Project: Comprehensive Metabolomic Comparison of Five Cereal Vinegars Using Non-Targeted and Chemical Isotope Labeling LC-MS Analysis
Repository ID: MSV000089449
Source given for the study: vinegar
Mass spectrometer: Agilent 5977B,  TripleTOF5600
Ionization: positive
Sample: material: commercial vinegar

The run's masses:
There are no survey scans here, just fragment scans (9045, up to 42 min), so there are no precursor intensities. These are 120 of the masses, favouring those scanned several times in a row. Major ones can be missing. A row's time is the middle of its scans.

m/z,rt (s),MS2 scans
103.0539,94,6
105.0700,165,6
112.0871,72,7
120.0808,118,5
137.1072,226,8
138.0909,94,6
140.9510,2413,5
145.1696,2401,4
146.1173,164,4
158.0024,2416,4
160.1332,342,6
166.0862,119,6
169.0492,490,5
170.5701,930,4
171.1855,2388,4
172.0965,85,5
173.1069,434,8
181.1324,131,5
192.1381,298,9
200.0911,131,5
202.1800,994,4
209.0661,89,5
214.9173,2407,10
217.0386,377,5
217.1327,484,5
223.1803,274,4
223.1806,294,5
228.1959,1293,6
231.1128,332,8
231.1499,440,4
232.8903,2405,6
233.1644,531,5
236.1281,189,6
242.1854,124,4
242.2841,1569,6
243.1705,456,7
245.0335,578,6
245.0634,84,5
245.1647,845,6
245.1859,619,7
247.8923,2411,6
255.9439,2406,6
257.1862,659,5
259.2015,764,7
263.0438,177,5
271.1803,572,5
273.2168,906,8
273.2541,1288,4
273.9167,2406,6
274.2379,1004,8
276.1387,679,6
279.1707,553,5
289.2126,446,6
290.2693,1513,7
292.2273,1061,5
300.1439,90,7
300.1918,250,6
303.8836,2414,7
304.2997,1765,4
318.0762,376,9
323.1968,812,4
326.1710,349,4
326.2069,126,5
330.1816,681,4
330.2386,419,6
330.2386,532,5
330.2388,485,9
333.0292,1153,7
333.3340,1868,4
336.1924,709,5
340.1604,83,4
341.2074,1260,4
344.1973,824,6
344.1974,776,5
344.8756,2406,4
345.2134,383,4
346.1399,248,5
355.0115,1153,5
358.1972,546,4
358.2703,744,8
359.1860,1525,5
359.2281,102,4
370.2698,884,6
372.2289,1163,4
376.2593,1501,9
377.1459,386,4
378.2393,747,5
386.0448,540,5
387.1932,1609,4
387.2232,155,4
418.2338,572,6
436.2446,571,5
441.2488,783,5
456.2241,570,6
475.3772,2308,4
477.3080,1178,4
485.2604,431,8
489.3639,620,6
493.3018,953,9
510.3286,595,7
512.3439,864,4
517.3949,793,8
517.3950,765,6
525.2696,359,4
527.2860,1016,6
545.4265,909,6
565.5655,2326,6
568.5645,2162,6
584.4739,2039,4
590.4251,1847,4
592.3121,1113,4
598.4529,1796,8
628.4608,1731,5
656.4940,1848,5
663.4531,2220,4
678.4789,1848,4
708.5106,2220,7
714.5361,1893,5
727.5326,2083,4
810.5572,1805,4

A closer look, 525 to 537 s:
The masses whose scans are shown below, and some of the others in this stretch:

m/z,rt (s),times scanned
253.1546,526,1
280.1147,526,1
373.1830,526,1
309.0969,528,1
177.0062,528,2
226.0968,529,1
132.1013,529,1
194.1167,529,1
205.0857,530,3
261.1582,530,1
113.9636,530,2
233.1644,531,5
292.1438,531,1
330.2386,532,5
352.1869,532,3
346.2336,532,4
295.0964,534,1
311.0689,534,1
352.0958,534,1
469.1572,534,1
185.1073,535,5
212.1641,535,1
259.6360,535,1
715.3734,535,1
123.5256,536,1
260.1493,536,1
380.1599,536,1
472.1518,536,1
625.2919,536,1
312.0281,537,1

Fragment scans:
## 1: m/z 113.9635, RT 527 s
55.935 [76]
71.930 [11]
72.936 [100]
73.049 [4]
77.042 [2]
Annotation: Reads as inorganic or metal-containing ion.

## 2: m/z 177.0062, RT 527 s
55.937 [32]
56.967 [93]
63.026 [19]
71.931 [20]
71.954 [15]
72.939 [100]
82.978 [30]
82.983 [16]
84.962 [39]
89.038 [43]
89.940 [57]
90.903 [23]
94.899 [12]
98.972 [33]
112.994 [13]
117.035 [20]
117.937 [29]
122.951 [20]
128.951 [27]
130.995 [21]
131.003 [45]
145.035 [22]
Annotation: Reads as inorganic or metal-containing ion.

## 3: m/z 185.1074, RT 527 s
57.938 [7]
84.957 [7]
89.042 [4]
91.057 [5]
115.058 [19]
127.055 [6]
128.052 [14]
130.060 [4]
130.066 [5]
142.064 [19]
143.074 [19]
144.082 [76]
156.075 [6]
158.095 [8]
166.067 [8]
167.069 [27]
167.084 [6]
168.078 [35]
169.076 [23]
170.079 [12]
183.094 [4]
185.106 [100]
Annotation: Fragments with one fitting formula: 144.082 C10H10N+, 130.066 C9H8N+, 127.055 C10H7+.

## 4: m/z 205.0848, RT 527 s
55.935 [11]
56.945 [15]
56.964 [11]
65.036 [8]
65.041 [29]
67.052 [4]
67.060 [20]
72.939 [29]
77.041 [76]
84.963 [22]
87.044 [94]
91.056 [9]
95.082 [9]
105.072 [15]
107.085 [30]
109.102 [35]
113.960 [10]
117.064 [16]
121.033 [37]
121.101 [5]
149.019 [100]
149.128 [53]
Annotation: Composition C12H13O3+; not identified further. This scan alone may not settle the call. Much of the strong signal is not assigned to this ion.

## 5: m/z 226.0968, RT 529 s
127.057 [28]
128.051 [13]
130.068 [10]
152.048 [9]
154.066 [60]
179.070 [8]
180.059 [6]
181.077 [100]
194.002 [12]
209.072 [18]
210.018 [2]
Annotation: C13H12N3O+; most likely C13H11N3O as [M+H]+. No structure assigned.
Annotated peaks: m/z 209.072 C13H9N2O+ loss of NH3 | m/z 181.077 C12H9N2+ loss of CH3NO | m/z 154.066 C11H8N+ loss of C2H4N2O | m/z 128.051 C9H6N+ loss of C4H6N2O
Ranked candidates for C13H11N3O [M+H]+: 0.36 2-(9H-pyrido[3,4-b]indol-1-yl)acetamide, NC(=O)Cc1nccc2c1[nH]c1ccccc12 | 0.05 NC(=O)C1=CC=CC2=Nc3ccccc3NC12 (in silico) | 0.59 not listed

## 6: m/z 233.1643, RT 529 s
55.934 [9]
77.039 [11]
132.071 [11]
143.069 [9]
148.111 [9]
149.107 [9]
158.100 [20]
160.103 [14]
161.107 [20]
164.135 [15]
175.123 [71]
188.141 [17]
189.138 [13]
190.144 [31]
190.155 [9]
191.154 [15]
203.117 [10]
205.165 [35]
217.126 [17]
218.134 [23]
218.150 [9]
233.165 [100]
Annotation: C14H21N2O+; most likely C14H20N2O as [M+H]+. No structure assigned.

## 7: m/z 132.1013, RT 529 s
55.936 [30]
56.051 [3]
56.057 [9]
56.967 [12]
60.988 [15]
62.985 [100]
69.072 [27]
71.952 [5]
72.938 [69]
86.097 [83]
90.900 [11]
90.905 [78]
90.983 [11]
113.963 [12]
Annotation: C6H14NO2+; most likely C6H13NO2 as [M+H]+. No structure assigned. Much of the strong signal is not assigned to this ion.

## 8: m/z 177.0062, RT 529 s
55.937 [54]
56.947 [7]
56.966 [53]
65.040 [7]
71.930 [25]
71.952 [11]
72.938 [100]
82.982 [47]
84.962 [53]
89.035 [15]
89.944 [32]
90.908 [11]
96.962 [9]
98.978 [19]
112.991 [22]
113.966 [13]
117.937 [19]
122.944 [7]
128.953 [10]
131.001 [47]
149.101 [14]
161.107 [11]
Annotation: Reads as inorganic or metal-containing ion.

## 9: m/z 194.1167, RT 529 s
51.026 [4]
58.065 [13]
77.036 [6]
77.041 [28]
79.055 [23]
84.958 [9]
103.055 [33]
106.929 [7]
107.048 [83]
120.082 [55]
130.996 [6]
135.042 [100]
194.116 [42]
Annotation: Composition C11H16NO2+; not identified further.
Annotated peaks: m/z 194.116 C11H16NO2+ precursor | m/z 120.082 C8H10N+ loss of C3H6O2 | m/z 107.048 C7H7O+ loss of C4H9NO | m/z 103.055 C8H7+ loss of C3H9NO2 | m/z 79.055 C6H7+ | m/z 58.065 C3H8N+

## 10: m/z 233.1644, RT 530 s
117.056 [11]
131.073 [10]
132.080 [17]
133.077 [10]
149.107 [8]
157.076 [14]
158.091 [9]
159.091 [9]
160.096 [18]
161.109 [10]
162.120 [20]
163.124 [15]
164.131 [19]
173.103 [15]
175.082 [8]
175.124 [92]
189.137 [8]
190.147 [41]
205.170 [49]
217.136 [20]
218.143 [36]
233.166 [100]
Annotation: Tentative composition C14H21N2O+.
Annotated peaks: m/z 233.166 C14H21N2O+ precursor | m/z 218.143 C13H18N2O+• | m/z 205.170 C13H21N2+ loss of CO | m/z 190.147 C12H18N2+• | m/z 175.124 C11H15N2+ loss of C3H6O | m/z 164.131 C10H16N2+• | m/z 163.124 C10H15N2+ loss of C4H6O | m/z 161.109 C10H13N2+ loss of C4H8O | m/z 149.107 C9H13N2+ loss of C5H8O | m/z 133.077 C8H9N2+ | m/z 131.073 C9H9N+•

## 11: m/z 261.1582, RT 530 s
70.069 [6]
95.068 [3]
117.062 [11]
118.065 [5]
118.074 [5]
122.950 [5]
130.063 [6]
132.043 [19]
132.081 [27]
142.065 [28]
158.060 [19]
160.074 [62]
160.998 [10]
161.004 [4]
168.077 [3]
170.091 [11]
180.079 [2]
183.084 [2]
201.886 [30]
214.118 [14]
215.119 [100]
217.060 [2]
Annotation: Fragments with one fitting formula: 142.065 C10H8N+, 132.081 C9H10N+, 118.065 C8H8N+.

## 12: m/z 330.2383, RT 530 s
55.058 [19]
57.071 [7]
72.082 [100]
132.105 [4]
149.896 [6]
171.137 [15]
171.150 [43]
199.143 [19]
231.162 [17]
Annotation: Fragments with one fitting formula: 171.150 C9H19N2O+, 57.071 C4H9+.

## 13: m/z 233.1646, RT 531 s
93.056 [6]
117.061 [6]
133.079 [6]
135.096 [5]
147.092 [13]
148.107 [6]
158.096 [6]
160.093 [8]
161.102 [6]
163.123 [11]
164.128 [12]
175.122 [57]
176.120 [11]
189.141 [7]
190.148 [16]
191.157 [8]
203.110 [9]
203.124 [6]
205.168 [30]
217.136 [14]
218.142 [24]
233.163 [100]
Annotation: C14H21N2O+; most likely C14H20N2O as [M+H]+. No structure assigned. This scan alone may not settle the call.
Annotated peaks: m/z 233.163 C14H21N2O+ precursor | m/z 218.142 C13H18N2O+• | m/z 190.148 C12H18N2+• | m/z 176.120 C12H16O+• | m/z 175.122 C11H15N2+ loss of C3H6O | m/z 163.123 C10H15N2+ loss of C4H6O | m/z 158.096 C11H12N+ loss of C3H9NO | m/z 147.092 C9H11N2+ loss of C5H10O

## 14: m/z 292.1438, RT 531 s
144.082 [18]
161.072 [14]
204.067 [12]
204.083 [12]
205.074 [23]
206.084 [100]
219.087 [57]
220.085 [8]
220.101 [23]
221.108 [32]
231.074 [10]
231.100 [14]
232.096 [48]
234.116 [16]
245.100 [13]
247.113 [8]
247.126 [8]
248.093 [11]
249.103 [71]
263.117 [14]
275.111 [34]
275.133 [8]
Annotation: C18H18N3O+; most likely C18H17N3O as [M+H]+. No structure assigned.
Annotated peaks: m/z 263.117 C17H15N2O+ loss of CH3N | m/z 249.103 C16H13N2O+ loss of C2H5N | m/z 234.116 C16H14N2+• | m/z 221.108 C15H13N2+ loss of C3H5NO | m/z 220.101 C15H12N2+• | m/z 206.084 C14H10N2+• | m/z 161.072 C9H9N2O+

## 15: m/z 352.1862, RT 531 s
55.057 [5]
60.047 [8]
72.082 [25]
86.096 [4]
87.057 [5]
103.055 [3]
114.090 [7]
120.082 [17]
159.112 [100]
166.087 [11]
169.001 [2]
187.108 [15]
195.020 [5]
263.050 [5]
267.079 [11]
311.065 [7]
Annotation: [M+H]+ of C17H25N3O5; probably Ser-Val-Phe, CC(C)C(NC(=O)C(N)CO)C(=O)NC(Cc1ccccc1)C(=O)O or a near isomer. Likely class: Polypeptides.
Annotated peaks: m/z 187.108 C8H15N2O3+ | m/z 166.087 C9H12NO2+ | m/z 159.112 C7H15N2O2+ | m/z 120.082 C8H10N+ | m/z 87.057 C3H7N2O+ | m/z 72.082 C4H10N+

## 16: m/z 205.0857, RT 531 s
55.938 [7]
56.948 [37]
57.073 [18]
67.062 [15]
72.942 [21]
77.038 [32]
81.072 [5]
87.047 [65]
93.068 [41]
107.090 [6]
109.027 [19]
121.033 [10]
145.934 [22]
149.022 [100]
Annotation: Composition C12H13O3+; not identified further. Much of the strong signal is not assigned to this ion.

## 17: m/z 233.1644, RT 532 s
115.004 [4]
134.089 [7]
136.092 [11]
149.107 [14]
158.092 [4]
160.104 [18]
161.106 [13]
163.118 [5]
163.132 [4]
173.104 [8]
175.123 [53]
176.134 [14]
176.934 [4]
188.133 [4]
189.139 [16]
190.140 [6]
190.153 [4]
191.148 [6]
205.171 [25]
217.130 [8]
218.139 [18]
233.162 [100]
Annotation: Losses from the precursor: CO to 205.171.

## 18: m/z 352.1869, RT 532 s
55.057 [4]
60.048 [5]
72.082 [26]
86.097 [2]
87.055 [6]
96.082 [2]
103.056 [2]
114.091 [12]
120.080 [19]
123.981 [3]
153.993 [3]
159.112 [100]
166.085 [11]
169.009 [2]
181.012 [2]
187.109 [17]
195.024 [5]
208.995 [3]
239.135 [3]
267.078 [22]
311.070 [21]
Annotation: C17H26N3O5+; most likely C17H25N3O5 as [M+H]+. No structure assigned. Likely class: Polypeptides.
Annotated peaks: m/z 187.109 C8H15N2O3+ | m/z 159.112 C7H15N2O2+ | m/z 120.080 C8H10N+ | m/z 114.091 C6H12NO+ | m/z 87.055 C3H7N2O+
Ranked candidates for C17H25N3O5 [M+H]+: 0.46 Ser-Val-Phe, CC(C)C(NC(=O)C(N)CO)C(=O)NC(Cc1ccccc1)C(=O)O | 0.54 not listed

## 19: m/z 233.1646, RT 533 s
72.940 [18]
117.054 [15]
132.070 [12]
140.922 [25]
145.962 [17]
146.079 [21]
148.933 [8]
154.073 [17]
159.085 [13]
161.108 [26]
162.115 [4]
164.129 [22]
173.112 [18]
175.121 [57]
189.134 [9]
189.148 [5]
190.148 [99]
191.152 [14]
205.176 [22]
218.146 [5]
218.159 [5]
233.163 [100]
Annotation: Fragments with one fitting formula: 164.129 C7H18NO3+.

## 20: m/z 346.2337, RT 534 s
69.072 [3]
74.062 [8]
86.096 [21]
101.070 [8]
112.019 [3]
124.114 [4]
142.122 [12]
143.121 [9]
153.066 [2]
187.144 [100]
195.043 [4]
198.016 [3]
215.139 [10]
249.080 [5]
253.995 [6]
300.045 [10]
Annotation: Fragments with one fitting formula: 86.096 C5H12N+. Formula candidates: C16H32N3O5+ 0.18.

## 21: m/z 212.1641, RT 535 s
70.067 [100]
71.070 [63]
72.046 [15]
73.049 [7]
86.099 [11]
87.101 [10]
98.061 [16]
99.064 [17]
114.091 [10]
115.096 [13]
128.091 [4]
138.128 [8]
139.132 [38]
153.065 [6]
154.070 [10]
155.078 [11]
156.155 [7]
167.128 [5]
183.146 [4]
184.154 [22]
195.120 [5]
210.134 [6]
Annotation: Tentative composition C12H22NO2+. Much of the strong signal is not assigned to this ion.

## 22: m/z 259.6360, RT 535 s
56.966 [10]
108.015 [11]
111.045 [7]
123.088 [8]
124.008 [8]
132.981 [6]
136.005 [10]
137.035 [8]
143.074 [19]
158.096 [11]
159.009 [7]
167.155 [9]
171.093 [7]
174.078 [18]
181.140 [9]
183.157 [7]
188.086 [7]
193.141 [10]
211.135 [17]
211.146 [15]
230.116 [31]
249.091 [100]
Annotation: Unknown.

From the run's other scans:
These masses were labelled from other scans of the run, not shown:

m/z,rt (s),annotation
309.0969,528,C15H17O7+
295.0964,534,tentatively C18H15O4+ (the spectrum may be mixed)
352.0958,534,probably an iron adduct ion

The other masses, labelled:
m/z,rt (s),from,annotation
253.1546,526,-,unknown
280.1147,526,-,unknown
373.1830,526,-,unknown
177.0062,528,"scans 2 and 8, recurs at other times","probably an inorganic or metal-containing ion (perhaps background, or a peak's tail)"
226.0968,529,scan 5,probably C13H11N3O [M+H]+
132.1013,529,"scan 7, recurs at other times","probably C6H13NO2 [M+H]+ (the spectrum may be mixed) (perhaps background, or a peak's tail)"
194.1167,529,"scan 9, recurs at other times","C11H16NO2+ (perhaps background, or a peak's tail)"
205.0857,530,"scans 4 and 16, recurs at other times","probably C12H13O3+ (the spectrum may be mixed) (perhaps background, or a peak's tail)"
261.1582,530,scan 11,unknown
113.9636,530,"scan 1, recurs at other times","probably an inorganic or metal-containing ion (perhaps background, or a peak's tail)"
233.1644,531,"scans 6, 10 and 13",probably C14H20N2O [M+H]+
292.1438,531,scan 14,probably C18H17N3O [M+H]+
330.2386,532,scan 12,unknown
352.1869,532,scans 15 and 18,"likely Ser-Val-Phe or an isomer, C17H25N3O5 [M+H]+"
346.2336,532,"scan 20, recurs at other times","unknown (perhaps background, or a peak's tail)"
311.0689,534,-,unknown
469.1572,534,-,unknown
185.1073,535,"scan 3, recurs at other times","unknown (perhaps background, or a peak's tail)"
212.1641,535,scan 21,tentatively C12H22NO2+ (the spectrum may be mixed)
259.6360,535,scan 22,unknown
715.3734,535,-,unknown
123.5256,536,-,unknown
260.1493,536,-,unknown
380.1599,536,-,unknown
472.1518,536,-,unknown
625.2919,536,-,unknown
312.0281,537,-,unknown